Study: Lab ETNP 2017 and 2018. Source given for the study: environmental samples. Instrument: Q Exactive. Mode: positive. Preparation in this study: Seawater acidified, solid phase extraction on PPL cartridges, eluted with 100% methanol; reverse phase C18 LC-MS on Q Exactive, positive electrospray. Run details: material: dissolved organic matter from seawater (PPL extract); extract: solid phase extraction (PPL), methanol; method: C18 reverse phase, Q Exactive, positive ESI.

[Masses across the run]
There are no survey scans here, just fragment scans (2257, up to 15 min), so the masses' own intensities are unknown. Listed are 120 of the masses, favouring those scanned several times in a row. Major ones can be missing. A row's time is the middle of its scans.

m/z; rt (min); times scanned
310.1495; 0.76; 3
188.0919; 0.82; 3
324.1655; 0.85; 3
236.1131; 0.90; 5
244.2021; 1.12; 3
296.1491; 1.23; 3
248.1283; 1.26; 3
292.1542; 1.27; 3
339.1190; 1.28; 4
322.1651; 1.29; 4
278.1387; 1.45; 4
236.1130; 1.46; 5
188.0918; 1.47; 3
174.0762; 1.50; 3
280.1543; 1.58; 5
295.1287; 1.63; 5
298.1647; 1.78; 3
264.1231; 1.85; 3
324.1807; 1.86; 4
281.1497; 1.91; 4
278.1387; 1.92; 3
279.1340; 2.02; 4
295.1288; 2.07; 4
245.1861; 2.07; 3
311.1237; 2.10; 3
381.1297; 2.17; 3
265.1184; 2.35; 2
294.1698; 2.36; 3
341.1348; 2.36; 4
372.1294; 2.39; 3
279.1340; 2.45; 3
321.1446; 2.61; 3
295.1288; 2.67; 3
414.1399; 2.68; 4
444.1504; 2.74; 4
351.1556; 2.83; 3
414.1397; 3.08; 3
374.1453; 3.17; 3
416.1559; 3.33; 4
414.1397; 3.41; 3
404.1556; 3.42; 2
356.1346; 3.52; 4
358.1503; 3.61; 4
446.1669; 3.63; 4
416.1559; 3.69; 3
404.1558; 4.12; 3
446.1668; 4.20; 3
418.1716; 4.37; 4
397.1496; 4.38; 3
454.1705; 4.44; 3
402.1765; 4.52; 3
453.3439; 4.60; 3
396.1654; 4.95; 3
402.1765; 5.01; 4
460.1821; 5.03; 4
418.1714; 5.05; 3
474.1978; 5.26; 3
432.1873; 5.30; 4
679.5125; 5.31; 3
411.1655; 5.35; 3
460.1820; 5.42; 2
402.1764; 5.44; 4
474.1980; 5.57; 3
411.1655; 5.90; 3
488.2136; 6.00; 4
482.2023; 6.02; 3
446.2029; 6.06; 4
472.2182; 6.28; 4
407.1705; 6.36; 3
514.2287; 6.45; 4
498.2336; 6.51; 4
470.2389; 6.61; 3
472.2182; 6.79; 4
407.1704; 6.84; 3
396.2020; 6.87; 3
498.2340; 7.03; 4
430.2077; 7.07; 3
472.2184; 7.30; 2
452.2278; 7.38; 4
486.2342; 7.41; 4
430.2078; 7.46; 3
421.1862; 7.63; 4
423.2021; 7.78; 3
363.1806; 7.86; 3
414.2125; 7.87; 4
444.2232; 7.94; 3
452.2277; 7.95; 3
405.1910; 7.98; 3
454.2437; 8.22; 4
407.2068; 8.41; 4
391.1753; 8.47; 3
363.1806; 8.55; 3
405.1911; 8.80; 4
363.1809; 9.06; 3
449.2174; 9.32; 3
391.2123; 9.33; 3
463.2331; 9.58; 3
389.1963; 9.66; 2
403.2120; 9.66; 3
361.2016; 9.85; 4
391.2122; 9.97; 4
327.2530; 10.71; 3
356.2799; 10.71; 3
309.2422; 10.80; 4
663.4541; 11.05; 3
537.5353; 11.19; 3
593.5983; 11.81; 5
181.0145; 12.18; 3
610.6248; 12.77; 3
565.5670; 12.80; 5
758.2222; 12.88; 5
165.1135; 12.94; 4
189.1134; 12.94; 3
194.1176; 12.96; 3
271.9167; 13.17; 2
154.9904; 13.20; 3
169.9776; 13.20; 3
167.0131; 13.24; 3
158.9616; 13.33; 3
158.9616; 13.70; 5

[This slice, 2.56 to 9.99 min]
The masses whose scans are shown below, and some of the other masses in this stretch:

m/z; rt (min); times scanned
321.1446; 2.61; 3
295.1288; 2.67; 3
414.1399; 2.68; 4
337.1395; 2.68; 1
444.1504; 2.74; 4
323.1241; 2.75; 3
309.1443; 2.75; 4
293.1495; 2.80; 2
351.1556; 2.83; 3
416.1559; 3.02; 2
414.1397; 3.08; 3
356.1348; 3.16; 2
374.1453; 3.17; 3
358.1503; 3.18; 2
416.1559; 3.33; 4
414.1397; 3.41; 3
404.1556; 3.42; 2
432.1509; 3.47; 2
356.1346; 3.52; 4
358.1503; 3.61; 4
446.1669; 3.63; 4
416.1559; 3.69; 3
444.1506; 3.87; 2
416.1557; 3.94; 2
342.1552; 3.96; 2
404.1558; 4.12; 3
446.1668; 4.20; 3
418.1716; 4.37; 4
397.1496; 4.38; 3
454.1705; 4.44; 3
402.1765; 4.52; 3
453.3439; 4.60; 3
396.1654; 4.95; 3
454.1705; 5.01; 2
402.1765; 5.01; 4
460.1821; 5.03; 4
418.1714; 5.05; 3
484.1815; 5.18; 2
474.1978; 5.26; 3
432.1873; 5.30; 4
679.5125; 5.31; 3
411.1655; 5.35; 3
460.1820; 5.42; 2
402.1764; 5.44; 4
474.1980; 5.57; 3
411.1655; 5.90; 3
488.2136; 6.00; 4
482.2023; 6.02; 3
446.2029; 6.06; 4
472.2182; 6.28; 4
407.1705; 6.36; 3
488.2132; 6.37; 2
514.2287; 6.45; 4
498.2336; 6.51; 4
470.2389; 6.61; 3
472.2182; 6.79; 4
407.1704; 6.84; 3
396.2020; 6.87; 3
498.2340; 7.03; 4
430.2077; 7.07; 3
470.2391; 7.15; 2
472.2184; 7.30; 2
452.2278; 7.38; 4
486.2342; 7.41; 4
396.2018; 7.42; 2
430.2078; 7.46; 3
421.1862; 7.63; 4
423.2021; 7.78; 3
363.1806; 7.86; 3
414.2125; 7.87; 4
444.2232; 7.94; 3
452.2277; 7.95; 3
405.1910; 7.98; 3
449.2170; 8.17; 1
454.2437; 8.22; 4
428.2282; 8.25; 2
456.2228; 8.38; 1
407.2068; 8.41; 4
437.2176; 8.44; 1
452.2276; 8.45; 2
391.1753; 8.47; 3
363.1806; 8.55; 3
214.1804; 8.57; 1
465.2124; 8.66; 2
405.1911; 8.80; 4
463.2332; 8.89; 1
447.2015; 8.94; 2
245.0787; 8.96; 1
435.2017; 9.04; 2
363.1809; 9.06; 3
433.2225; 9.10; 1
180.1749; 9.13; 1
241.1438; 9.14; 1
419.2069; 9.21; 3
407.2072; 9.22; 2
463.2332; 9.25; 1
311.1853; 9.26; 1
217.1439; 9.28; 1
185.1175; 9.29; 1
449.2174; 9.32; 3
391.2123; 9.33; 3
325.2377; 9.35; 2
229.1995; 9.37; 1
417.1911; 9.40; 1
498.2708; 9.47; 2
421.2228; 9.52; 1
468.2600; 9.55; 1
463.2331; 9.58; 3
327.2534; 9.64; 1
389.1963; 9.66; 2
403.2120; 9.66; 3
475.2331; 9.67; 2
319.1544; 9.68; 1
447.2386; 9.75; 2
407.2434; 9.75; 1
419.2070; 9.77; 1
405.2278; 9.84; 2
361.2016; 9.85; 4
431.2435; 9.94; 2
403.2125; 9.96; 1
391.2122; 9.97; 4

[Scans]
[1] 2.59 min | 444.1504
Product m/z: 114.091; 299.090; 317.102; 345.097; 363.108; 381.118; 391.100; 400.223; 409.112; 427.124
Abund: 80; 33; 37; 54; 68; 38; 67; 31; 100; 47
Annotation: The ion is C19H26NO11+.
Peaks: 299.090: C17H15O5+; 317.102: C17H17O6+; 345.097: C18H17O7+; 363.108: C18H19O8+; 381.118: C18H21O9+ loss of CH5NO2; 409.112: C19H21O10+ loss of H2O + NH3; 427.124: C19H23O11+ loss of NH3

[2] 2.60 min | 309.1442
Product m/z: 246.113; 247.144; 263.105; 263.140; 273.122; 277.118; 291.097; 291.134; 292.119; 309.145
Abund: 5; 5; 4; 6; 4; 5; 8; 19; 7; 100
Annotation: The ion is C15H21N2O5+.
Peaks: 246.113: C14H16NO3+ loss of CH5NO2; 247.144: C14H19N2O2+ loss of CH2O3; 263.140: C14H19N2O3+ loss of CH2O2; 273.122: C15H17N2O3+ loss of 2 H2O; 277.118: C14H17N2O4+ loss of CH4O; 291.134: C15H19N2O4+ loss of H2O; 292.119: C15H18NO5+ loss of NH3; 309.145: C15H21N2O5+ (precursor)

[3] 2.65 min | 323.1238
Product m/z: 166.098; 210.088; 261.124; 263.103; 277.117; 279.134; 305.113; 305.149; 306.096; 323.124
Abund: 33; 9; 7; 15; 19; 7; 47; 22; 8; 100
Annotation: The ion is C15H19N2O6+.
Peaks: 261.124: C14H17N2O3+ loss of CH2O3; 263.103: C13H15N2O4+ loss of C2H4O2; 277.117: C14H17N2O4+ loss of CH2O2; 279.134: C14H19N2O4+ loss of CO2; 305.113: C15H17N2O5+ loss of H2O; 306.096: C15H16NO6+ loss of NH3; 323.124: C15H19N2O6+ (precursor)

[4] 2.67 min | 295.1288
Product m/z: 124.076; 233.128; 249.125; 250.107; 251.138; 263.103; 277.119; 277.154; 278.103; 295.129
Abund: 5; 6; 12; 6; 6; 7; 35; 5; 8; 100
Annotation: The ion is C14H19N2O5+.
Peaks: 124.076: C7H10NO+ loss of C7H9NO4; 233.128: C13H17N2O2+ loss of CH2O3; 250.107: C13H16NO4+ loss of CH3NO; 251.138: C13H19N2O3+ loss of CO2; 263.103: C13H15N2O4+ loss of CH4O; 277.119: C14H17N2O4+ loss of H2O; 278.103: C14H16NO5+ loss of NH3; 295.129: C14H19N2O5+ (precursor)

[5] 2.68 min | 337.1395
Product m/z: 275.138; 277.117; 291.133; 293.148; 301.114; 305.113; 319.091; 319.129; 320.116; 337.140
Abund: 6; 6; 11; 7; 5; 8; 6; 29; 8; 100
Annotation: Tentative composition C16H21N2O6+.
Peaks: 275.138: C15H19N2O3+ loss of CH2O3; 277.117: C14H17N2O4+ loss of C2H4O2; 291.133: C15H19N2O4+ loss of CH2O2; 305.113: C15H17N2O5+ loss of CH4O; 319.129: C16H19N2O5+ loss of H2O; 337.140: C16H21N2O6+ (precursor)

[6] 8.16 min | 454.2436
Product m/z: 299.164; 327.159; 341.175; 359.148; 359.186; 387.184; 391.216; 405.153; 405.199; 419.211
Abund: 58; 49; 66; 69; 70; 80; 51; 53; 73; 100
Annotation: Ion C23H36NO8+, likely [M+NH4]+ of C23H32O8; structure open.

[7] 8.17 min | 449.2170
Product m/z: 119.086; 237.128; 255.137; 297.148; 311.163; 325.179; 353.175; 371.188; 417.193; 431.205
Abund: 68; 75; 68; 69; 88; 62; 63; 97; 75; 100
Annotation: Ion C24H33O8+, likely [M+H]+ of C24H32O8; structure open.
Peaks: 119.086: C9H11+; 237.128: C17H17O+; 255.137: C17H19O2+ loss of C7H14O6; 297.148: C19H21O3+ loss of C5H12O5; 311.163: C20H23O3+ loss of C4H10O5; 325.179: C21H25O3+ loss of C3H8O5; 353.175: C22H25O4+; 417.193: C23H29O7+ loss of CH4O; 431.205: C24H31O7+ loss of H2O

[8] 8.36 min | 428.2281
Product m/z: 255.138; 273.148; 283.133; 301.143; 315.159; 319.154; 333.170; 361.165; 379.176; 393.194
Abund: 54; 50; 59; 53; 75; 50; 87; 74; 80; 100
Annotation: Ion C21H34NO8+, likely [M+NH4]+ of C21H30O8; structure open.
Peaks: 283.133: C18H19O3+; 301.143: C18H21O4+; 315.159: C19H23O4+; 319.154: C18H23O5+; 333.170: C19H25O5+; 361.165: C20H25O6+; 379.176: C20H27O7+

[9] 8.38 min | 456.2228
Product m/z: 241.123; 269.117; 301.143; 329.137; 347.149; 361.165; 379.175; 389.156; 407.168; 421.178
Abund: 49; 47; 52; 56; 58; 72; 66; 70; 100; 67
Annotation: The ion is C22H34NO9+. A better scan would help confirm this.
Peaks: 241.123: C16H17O2+; 329.137: C19H21O5+; 347.149: C19H23O6+; 361.165: C20H25O6+; 379.175: C20H27O7+ loss of C2H7NO2

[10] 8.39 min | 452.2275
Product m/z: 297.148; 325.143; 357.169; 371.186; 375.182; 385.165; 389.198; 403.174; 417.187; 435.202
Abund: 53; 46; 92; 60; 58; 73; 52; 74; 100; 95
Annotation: The ion is C23H34NO8+. Class: Prenol lipids.
Peaks: 325.143: C20H21O4+; 357.169: C21H25O5+; 371.186: C22H27O5+; 385.165: C22H25O6+; 403.174: C22H27O7+; 435.202: C23H31O8+ loss of NH3

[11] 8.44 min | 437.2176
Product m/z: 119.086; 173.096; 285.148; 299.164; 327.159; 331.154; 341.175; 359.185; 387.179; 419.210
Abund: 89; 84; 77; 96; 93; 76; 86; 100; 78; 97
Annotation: Tentative composition C23H33O8+.
Peaks: 119.086: C9H11+; 173.096: C12H13O+; 285.148: C18H21O3+ loss of C5H12O5; 299.164: C19H23O3+ loss of C4H10O5; 327.159: C20H23O4+; 331.154: C19H23O5+ loss of C4H10O3; 341.175: C21H25O4+; 359.185: C21H27O5+ loss of C2H6O3; 387.179: C22H27O6+

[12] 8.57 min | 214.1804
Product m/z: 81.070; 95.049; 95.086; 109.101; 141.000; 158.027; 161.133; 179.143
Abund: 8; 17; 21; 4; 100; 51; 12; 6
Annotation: The ion is C12H24NO2+. Much of the strong signal is not assigned to this ion.

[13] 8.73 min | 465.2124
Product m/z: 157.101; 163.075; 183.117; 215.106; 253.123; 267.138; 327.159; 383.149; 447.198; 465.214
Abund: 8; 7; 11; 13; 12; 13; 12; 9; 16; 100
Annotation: Tentative composition C24H33O9+.
Candidates for C24H32O9 [M+H]+, with the chance of each: CC(=O)OCC1=CC2OC(=O)C(C)C2(O)C(O)C2C(C)C(=O)C=CC2(C)C(OC(C)=O)CC1 (0.13); Renillafoulin A, CC(=O)OC1CCC(C)=CC2OC(=O)C(C)C2(O)C(OC(C)=O)C2C(C)(O)C(=O)C=CC12C (0.08); CC(=O)OC1OCC2(C)C(OC(C)=O)CCC3(COC(=O)C45CC(CC(O)C43)C(C)C5=O)C12 (0.03); something else (0.76)
Peaks: 157.101: C12H13+; 163.075: C10H11O2+; 183.117: C14H15+; 215.106: C14H15O2+; 253.123: C17H17O2+; 267.138: C18H19O2+ loss of C6H14O7; 327.159: C20H23O4+ loss of C4H10O5; 383.149: C22H23O6+; 465.214: C24H33O9+ (precursor)

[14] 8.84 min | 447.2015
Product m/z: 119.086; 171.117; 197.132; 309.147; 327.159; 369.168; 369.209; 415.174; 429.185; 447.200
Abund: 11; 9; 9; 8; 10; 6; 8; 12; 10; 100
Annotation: Ion C24H31O8+, likely [M+H]+ of C24H30O8; structure open.
Candidates for C24H30O8 [M+H]+, with the chance of each: COC1=CC(C)C2CC3OC(=O)C(OC(C)=O)C4C(C)=C(OC)C(=O)C(C2(C)C1=O)C34C (0.19); something else (0.81)
Peaks: 119.086: C9H11+; 171.117: C13H15+; 197.132: C15H17+; 327.159: C20H23O4+ loss of C4H8O4; 369.168: C22H25O5+ loss of C2H6O3; 415.174: C23H27O7+ loss of CH4O; 447.200: C24H31O8+ (precursor)

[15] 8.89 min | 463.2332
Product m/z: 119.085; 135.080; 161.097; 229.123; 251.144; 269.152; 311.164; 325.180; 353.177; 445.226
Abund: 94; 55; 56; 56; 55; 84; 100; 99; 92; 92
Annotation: Tentative composition C25H35O8+.
Peaks: 119.085: C9H11+; 135.080: C9H11O+; 161.097: C11H13O+; 229.123: C15H17O2+; 251.144: C18H19O+; 311.164: C20H23O3+ loss of C5H12O5; 325.180: C21H25O3+ loss of C4H10O5; 353.177: C22H25O4+

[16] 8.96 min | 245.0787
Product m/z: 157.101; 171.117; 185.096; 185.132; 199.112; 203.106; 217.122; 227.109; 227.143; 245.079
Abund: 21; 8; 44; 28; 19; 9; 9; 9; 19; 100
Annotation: Tentative composition C12H14NaO4+.

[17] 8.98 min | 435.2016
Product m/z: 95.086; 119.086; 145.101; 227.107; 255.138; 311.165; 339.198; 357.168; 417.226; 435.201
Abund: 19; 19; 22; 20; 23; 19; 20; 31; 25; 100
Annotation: Tentative composition C23H31O8+. Class: Prenol lipids.
Peaks: 95.086: C7H11+; 119.086: C9H11+; 145.101: C11H13+; 227.107: C15H15O2+; 255.138: C17H19O2+ loss of C6H12O6; 311.165: C20H23O3+ loss of C3H8O5; 357.168: C21H25O5+ loss of C2H6O3; 435.201: C23H31O8+ (precursor)

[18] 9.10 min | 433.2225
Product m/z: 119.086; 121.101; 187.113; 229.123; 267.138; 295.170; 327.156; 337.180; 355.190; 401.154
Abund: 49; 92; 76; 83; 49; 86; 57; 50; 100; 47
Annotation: Ion C24H33O7+, likely [M+H]+ of C24H32O7; structure open.
Peaks: 119.086: C9H11+; 121.101: C9H13+; 229.123: C15H17O2+; 267.138: C18H19O2+ loss of C6H14O5; 295.170: C20H23O2+ loss of C4H10O5; 337.180: C22H25O3+; 355.190: C22H27O4+ loss of C2H6O3

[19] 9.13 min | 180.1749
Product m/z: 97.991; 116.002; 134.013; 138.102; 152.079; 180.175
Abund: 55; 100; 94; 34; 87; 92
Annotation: Tentative composition C12H22N+. A better scan would help confirm this.

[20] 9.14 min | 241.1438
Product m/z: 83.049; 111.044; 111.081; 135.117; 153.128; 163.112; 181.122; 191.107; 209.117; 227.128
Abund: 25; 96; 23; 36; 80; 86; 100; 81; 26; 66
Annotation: Ion C13H21O4+, likely [M+H]+ of C13H20O4; structure open.
Candidates for C13H20O4 [M+H]+, with the chance of each: methyl 7-(3-hydroxy-5-oxocyclopenten-1-yl)heptanoate, COC(=O)CCCCCCC1=CC(O)CC1=O (0.09); methyl 7-(2,5-dioxocyclopentyl)heptanoate, COC(=O)CCCCCCC1C(=O)CCC1=O (0.09); methyl 7-(2-methyl-5-oxo-2H-furan-4-yl)heptanoate, COC(=O)CCCCCCC1=CC(C)OC1=O (0.04); methyl 7-(4-hydroxy-5-oxocyclopenten-1-yl)heptanoate, COC(=O)CCCCCCC1=CCC(O)C1=O (0.04); something else (0.74)
Peaks: 83.049: C5H7O+ loss of C8H14O3; 111.044: C6H7O2+ loss of C7H14O2; 111.081: C7H11O+ loss of C6H10O3; 135.117: C10H15+ loss of C3H6O4; 153.128: C10H17O+ loss of C3H4O3; 163.112: C11H15O+ loss of C2H6O3; 181.122: C11H17O2+ loss of C2H4O2; 191.107: C12H15O2+; 209.117: C12H17O3+ loss of CH4O; 227.128: C12H19O4+ loss of CH2

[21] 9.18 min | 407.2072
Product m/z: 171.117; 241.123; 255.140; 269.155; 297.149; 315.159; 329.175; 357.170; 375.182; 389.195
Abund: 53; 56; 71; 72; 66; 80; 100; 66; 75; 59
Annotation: Precursor loses H2O to 389.195, CH4O to 375.182. Small ions: 171.117 C13H15+. No formula scored well. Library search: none.

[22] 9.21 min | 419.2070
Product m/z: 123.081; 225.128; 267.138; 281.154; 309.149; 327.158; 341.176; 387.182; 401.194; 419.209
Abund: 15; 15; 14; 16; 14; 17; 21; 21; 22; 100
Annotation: The ion is C23H31O7+. Class: Prenol lipids.
Peaks: 123.081: C8H11O+; 225.128: C16H17O+ loss of C7H14O6; 267.138: C18H19O2+ loss of C5H12O5; 281.154: C19H21O2+ loss of C4H10O5; 309.149: C20H21O3+; 327.158: C20H23O4+ loss of C3H8O3; 341.176: C21H25O4+ loss of C2H6O3; 387.182: C22H27O6+ loss of CH4O; 419.209: C23H31O7+ (precursor)

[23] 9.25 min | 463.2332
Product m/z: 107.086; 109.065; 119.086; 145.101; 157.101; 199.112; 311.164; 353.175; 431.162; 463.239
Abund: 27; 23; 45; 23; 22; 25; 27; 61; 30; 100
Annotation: Tentative composition C25H35O8+.
Peaks: 107.086: C8H11+; 109.065: C7H9O+; 119.086: C9H11+; 145.101: C11H13+; 157.101: C12H13+; 199.112: C14H15O+; 311.164: C20H23O3+ loss of C5H12O5; 353.175: C22H25O4+

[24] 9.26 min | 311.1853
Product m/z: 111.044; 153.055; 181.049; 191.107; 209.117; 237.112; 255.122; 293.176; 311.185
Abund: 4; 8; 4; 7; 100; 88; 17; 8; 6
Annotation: Ion C17H27O5+, likely [M+H]+ of C17H26O5; structure open.
Peaks: 111.044: C6H7O2+; 153.055: C8H9O3+ loss of C9H18O2; 181.049: C9H9O4+ loss of C8H18O; 191.107: C12H15O2+ loss of C5H12O3; 209.117: C12H17O3+ loss of C5H10O2; 237.112: C13H17O4+ loss of C4H10O; 255.122: C13H19O5+ loss of C4H8; 311.185: C17H27O5+ (precursor)

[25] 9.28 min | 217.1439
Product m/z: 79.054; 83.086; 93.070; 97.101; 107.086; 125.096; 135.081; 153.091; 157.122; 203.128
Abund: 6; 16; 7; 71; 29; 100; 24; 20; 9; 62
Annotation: Likely Dimethyl azelate, COC(=O)CCCCCCCC(=O)OC (C11H20O4, [M+H]+). Class: Fatty Acyls.
Candidates for C11H20O4 [M+H]+, with the chance of each: Dimethyl azelate, COC(=O)CCCCCCCC(=O)OC (0.71); 10-Methoxy-10-oxodecanoic acid, COC(=O)CCCCCCCCC(=O)O (0.04); something else (0.25)
Peaks: 79.054: C6H7+; 83.086: C6H11+ loss of C5H10O4; 93.070: C7H9+; 97.101: C7H13+ loss of C4H8O4; 107.086: C8H11+; 125.096: C8H13O+ loss of C3H8O3; 135.081: C9H11O+; 153.091: C9H13O2+; 157.122: C9H17O2+ from *CCCCCCCC(=O)OC; 203.128: C10H19O4+ loss of CH2

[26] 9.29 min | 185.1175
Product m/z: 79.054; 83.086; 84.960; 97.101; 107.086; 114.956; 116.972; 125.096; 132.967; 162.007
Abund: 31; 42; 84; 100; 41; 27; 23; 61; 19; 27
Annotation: The ion is C10H17O3+. A better scan would help confirm this.
Peaks: 79.054: C6H7+ loss of C4H10O3; 83.086: C6H11+ loss of C4H6O3; 97.101: C7H13+ loss of C3H4O3; 107.086: C8H11+ loss of C2H6O3; 125.096: C8H13O+ loss of C2H4O2

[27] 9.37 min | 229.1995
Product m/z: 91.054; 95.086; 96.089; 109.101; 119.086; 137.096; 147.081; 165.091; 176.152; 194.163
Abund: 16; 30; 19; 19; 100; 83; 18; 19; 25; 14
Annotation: The ion is C13H26NO2+. The selected precursor is its M+1 isotope peak.

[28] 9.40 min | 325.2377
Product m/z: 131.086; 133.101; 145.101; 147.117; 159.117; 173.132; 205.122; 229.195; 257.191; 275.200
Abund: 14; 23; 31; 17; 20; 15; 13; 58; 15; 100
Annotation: Ion C19H33O4+, likely [M+H]+ of C19H32O4; structure open.
Peaks: 131.086: C10H11+; 133.101: C10H13+ loss of C9H20O4; 145.101: C11H13+; 147.117: C11H15+ loss of C8H18O4; 159.117: C12H15+; 173.132: C13H17+; 229.195: C17H25+; 257.191: C18H25O+; 275.200: C18H27O2+

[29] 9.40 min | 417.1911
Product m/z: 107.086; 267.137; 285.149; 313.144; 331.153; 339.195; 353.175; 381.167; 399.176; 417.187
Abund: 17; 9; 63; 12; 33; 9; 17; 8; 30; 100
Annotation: Precursor loses CH2O2 + H2O to 353.175, C5H8O4 to 285.149. Small ions: 107.086 C8H11+. No formula scored well. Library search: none.

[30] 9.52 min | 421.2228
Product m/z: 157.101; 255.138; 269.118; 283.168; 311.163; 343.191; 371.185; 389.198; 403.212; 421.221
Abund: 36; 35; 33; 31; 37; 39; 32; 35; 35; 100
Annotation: Ion C23H33O7+, likely [M+H]+ of C23H32O7; structure open.
Peaks: 157.101: C12H13+; 255.138: C17H19O2+ loss of C6H14O5; 283.168: C19H23O2+ loss of C4H10O5; 311.163: C20H23O3+; 343.191: C21H27O4+ loss of C2H6O3; 371.185: C22H27O5+; 403.212: C23H31O6+ loss of H2O; 421.221: C23H33O7+ (precursor)

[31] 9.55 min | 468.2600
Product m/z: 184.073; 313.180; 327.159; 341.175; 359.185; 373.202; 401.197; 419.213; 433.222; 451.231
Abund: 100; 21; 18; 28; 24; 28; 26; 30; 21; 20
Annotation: Precursor loses H2O + NH3 to 433.222. No formula scored well. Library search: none.

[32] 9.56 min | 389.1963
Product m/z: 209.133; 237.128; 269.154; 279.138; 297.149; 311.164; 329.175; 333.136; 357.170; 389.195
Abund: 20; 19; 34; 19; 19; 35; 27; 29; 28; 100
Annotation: Ion C22H29O6+, likely [M+H]+ of C22H28O6; structure open.
Candidates for C22H28O6 [M+H]+, with the chance of each: Quassin, COC1=CC(C)C2CC3OC(=O)CC4C(C)=C(OC)C(=O)C(C2(C)C1=O)C34C (0.39); COC(=O)C1=CCCC2=CC(CC(C(=O)OC)=CC=C(C(C)C)CC1)OC2=O (0.03); something else (0.58)
Peaks: 209.133: C16H17+ loss of C6H12O6; 237.128: C17H17O+ loss of C5H12O5; 269.154: C18H21O2+ loss of C4H8O4; 279.138: C19H19O2+; 297.149: C19H21O3+ loss of C3H8O3; 311.164: C20H23O3+ loss of C2H6O3; 329.175: C20H25O4+ loss of C2H4O2; 357.170: C21H25O5+ loss of CH4O; 389.195: C22H29O6+ (precursor)

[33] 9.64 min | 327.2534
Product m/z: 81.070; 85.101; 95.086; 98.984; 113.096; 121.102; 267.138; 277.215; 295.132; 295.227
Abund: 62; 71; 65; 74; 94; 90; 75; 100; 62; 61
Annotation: Ion C19H35O4+, likely [M+H]+ of C19H34O4; structure open.
Peaks: 81.070: C6H9+; 85.101: C6H13+; 95.086: C7H11+; 113.096: C7H13O+; 121.102: C9H13+; 277.215: C18H29O2+; 295.227: C18H31O3+ loss of CH4O

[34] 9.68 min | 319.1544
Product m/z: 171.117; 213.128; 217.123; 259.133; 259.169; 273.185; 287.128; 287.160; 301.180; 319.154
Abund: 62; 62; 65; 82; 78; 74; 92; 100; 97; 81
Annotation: The ion is C18H23O5+.
Peaks: 171.117: C13H15+ loss of C5H8O5; 213.128: C15H17O+ loss of C3H6O4; 217.123: C14H17O2+ loss of C4H6O3; 259.133: C16H19O3+ loss of C2H4O2; 287.128: C17H19O4+ loss of CH4O; 319.154: C18H23O5+ (precursor)

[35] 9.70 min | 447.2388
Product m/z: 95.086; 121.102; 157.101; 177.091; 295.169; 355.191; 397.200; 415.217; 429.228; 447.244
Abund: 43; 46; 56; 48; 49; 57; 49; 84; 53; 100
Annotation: Tentative composition C25H35O7+.
Peaks: 95.086: C7H11+; 121.102: C9H13+; 157.101: C12H13+; 177.091: C11H13O2+; 295.169: C20H23O2+ loss of C5H12O5; 355.191: C22H27O4+ loss of C3H8O3; 397.200: C24H29O5+; 429.228: C25H33O6+ loss of H2O

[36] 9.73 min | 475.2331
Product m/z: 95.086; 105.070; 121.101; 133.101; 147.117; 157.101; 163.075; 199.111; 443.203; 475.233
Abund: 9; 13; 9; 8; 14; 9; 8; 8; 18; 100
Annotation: Tentative composition C26H35O8+.
Peaks: 95.086: C7H11+; 105.070: C8H9+; 121.101: C9H13+; 133.101: C10H13+; 147.117: C11H15+; 157.101: C12H13+; 163.075: C10H11O2+; 199.111: C14H15O+; 475.233: C26H35O8+ (precursor)

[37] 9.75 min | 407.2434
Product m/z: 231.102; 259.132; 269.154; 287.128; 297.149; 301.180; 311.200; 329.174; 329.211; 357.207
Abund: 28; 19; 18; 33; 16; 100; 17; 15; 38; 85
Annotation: Ion C23H35O6+, likely [M+H]+ of C23H34O6; structure open.
Peaks: 231.102: C14H15O3+ loss of C9H20O3; 259.132: C16H19O3+ loss of C7H16O3; 301.180: C19H25O3+ loss of C4H10O3; 311.200: C21H27O2+; 329.174: C20H25O4+; 329.211: C21H29O3+ loss of C2H6O3; 357.207: C22H29O4+

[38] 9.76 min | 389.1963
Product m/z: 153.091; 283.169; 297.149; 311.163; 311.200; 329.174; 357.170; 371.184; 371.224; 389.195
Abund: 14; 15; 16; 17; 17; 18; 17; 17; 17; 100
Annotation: Ion C22H29O6+, likely [M+H]+ of C22H28O6; structure open.
Peaks: 153.091: C9H13O2+; 283.169: C19H23O2+ loss of C3H6O4; 297.149: C19H21O3+ loss of C3H8O3; 311.163: C20H23O3+ loss of C2H6O3; 311.200: C21H27O2+ loss of CH2O4; 329.174: C20H25O4+ loss of C2H4O2; 357.170: C21H25O5+ loss of CH4O; 371.184: C22H27O5+ loss of H2O; 389.195: C22H29O6+ (precursor)

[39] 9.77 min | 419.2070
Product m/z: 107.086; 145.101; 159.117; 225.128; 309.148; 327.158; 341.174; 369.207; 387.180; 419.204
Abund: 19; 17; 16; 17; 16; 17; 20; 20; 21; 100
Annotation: Tentative composition C23H31O7+.
Peaks: 107.086: C8H11+; 145.101: C11H13+; 159.117: C12H15+; 225.128: C16H17O+ loss of C7H14O6; 309.148: C20H21O3+; 327.158: C20H23O4+ loss of C3H8O3; 341.174: C21H25O4+ loss of C2H6O3; 387.180: C22H27O6+ loss of CH4O; 419.204: C23H31O7+ (precursor)

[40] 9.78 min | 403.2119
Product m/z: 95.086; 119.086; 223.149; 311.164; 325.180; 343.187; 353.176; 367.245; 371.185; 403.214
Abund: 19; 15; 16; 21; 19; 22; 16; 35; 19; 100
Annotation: Tentative composition C23H31O6+.
Peaks: 95.086: C7H11+; 119.086: C9H11+; 223.149: C17H19+ loss of C6H12O6; 311.164: C20H23O3+ loss of C3H8O3; 325.180: C21H25O3+ loss of C2H6O3; 353.176: C22H25O4+; 371.185: C22H27O5+ loss of CH4O; 403.214: C23H31O6+ (precursor)

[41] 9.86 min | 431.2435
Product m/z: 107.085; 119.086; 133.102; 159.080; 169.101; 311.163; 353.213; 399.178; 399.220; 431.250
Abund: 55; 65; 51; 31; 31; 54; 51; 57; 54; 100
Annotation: Tentative composition C25H35O6+.
Peaks: 107.085: C8H11+; 119.086: C9H11+; 133.102: C10H13+; 159.080: C11H11O+; 169.101: C13H13+; 311.163: C20H23O3+ loss of C5H12O3; 353.213: C23H29O3+ loss of C2H6O3

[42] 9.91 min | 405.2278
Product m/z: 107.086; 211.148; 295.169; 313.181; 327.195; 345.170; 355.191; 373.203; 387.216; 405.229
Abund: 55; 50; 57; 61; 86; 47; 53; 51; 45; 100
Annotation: Ion C23H33O6+, likely [M+H]+ of C23H32O6; structure open.
Peaks: 107.086: C8H11+; 211.148: C16H19+ loss of C7H14O6; 295.169: C20H23O2+; 313.181: C20H25O3+ loss of C3H8O3; 327.195: C21H27O3+ loss of C2H6O3; 345.170: C20H25O5+ loss of C3H8O; 355.191: C22H27O4+; 387.216: C23H31O5+ loss of H2O; 405.229: C23H33O6+ (precursor)

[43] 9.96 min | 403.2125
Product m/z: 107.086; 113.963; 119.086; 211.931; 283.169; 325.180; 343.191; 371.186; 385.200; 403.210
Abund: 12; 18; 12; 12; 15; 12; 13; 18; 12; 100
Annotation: Tentative composition C23H31O6+.
Candidates for C23H30O6 [M+H]+, with the chance of each: C=C1CC23CC1(OC(C)=O)CCC2C12CCC(C)C(C)(C(=O)O1)C2C3C(=O)OC (0.15); C=C1CC23CC1(C)CCC2C12CCC(OC(C)=O)C(C)(C(=O)O1)C2C3C(=O)OC (0.05); CCCC1CC23CC1(OC(C)=O)CCC2C12CC=CC(C)(C(=O)O1)C2C3C(=O)O (0.03); something else (0.77)
Peaks: 107.086: C8H11+; 119.086: C9H11+; 283.169: C19H23O2+ loss of C4H8O4; 325.180: C21H25O3+ loss of C2H6O3; 343.191: C21H27O4+ loss of C2H4O2; 371.186: C22H27O5+ loss of CH4O; 385.200: C23H29O5+ loss of H2O; 403.210: C23H31O6+ (precursor)

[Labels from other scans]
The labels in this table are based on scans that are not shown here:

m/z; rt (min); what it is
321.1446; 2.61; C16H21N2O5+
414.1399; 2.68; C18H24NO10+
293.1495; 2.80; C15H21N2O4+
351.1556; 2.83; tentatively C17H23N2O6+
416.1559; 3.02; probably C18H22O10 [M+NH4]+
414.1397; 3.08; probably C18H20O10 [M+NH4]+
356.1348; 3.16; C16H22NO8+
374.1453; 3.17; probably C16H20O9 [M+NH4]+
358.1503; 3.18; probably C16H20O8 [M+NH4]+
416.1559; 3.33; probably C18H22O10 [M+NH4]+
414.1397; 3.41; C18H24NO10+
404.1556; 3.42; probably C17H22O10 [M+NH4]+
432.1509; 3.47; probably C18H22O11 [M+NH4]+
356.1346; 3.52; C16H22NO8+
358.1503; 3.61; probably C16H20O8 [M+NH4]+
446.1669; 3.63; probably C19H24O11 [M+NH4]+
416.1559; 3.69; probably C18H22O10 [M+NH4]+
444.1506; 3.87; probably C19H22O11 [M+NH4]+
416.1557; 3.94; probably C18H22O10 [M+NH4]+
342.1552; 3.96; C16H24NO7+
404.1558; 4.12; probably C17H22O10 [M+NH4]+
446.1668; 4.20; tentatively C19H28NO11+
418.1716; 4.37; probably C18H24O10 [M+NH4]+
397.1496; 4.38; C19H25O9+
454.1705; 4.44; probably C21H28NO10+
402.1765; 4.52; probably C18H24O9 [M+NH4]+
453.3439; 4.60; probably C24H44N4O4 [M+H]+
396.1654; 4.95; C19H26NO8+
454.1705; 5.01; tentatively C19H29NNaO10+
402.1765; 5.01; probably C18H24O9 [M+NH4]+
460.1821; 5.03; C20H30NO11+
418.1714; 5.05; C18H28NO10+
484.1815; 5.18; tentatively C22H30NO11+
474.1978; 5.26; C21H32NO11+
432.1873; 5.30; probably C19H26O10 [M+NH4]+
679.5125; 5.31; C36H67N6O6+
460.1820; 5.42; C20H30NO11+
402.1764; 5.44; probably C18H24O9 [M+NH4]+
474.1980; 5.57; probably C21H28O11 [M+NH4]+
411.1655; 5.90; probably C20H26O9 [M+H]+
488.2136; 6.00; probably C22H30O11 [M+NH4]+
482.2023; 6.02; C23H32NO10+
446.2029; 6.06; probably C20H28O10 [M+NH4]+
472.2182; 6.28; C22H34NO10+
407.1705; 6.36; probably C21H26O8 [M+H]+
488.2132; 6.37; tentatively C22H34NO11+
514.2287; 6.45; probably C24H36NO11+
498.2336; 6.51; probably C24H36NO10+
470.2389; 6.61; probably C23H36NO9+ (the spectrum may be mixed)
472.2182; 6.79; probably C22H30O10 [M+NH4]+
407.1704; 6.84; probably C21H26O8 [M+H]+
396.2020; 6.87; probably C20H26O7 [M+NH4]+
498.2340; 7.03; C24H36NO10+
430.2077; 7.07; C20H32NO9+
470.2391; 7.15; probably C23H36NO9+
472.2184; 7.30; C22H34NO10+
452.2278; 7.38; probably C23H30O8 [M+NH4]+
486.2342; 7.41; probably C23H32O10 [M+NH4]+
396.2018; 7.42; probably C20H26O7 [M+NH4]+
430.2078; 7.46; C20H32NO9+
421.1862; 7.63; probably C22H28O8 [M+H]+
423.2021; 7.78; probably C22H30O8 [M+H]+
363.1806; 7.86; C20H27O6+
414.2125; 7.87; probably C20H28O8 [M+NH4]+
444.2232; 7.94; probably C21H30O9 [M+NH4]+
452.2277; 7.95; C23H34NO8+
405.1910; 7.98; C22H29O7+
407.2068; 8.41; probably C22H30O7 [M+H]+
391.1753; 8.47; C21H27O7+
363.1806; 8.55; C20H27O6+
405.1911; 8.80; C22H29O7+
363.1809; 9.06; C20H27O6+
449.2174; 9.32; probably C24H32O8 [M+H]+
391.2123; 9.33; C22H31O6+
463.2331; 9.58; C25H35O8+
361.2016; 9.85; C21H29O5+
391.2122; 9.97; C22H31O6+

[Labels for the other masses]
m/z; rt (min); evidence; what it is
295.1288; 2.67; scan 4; C14H19N2O5+
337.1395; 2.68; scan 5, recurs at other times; tentatively C16H21N2O6+ (perhaps background, or a peak's tail)
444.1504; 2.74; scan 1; C19H26NO11+
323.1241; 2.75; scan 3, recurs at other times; C15H19N2O6+ (perhaps background, or a peak's tail)
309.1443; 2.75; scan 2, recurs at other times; C15H21N2O5+ (perhaps background, or a peak's tail)
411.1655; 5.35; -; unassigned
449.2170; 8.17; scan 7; probably C24H32O8 [M+H]+
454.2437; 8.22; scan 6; probably C23H32O8 [M+NH4]+
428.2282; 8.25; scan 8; probably C21H30O8 [M+NH4]+
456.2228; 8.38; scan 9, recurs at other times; probably C22H34NO9+ (perhaps background, or a peak's tail)
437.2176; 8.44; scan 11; tentatively C23H33O8+
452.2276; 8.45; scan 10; C23H34NO8+
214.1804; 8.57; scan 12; probably C12H24NO2+ (the spectrum may be mixed)
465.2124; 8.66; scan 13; tentatively C24H33O9+
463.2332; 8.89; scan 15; tentatively C25H35O8+
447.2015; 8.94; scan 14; probably C24H30O8 [M+H]+
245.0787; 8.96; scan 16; tentatively C12H14NaO4+
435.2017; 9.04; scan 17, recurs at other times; tentatively C23H31O8+ (perhaps background, or a peak's tail)
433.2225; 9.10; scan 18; probably C24H32O7 [M+H]+
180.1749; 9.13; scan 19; tentatively C12H22N+
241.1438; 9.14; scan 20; probably C13H20O4 [M+H]+
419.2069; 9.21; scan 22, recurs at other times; C23H31O7+ (perhaps background, or a peak's tail)
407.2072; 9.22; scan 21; unassigned
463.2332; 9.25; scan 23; tentatively C25H35O8+
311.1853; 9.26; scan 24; probably C17H26O5 [M+H]+
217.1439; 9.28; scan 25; likely Dimethyl azelate, C11H20O4 [M+H]+
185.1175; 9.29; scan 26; probably C10H17O3+
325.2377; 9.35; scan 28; probably C19H32O4 [M+H]+
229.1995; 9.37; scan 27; perhaps an isotope peak of C13H26NO2+
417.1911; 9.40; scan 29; unassigned
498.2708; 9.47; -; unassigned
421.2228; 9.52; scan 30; probably C23H32O7 [M+H]+
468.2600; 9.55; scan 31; unassigned
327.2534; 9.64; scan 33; probably C19H34O4 [M+H]+
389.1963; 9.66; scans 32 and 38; probably C22H28O6 [M+H]+
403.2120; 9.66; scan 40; tentatively C23H31O6+
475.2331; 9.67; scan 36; tentatively C26H35O8+
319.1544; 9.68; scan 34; C18H23O5+
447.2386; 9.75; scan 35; tentatively C25H35O7+
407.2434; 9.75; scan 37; probably C23H34O6 [M+H]+
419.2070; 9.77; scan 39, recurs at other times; tentatively C23H31O7+ (perhaps background, or a peak's tail)
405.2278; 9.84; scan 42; probably C23H32O6 [M+H]+
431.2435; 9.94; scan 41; tentatively C25H35O6+
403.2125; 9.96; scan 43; tentatively C23H31O6+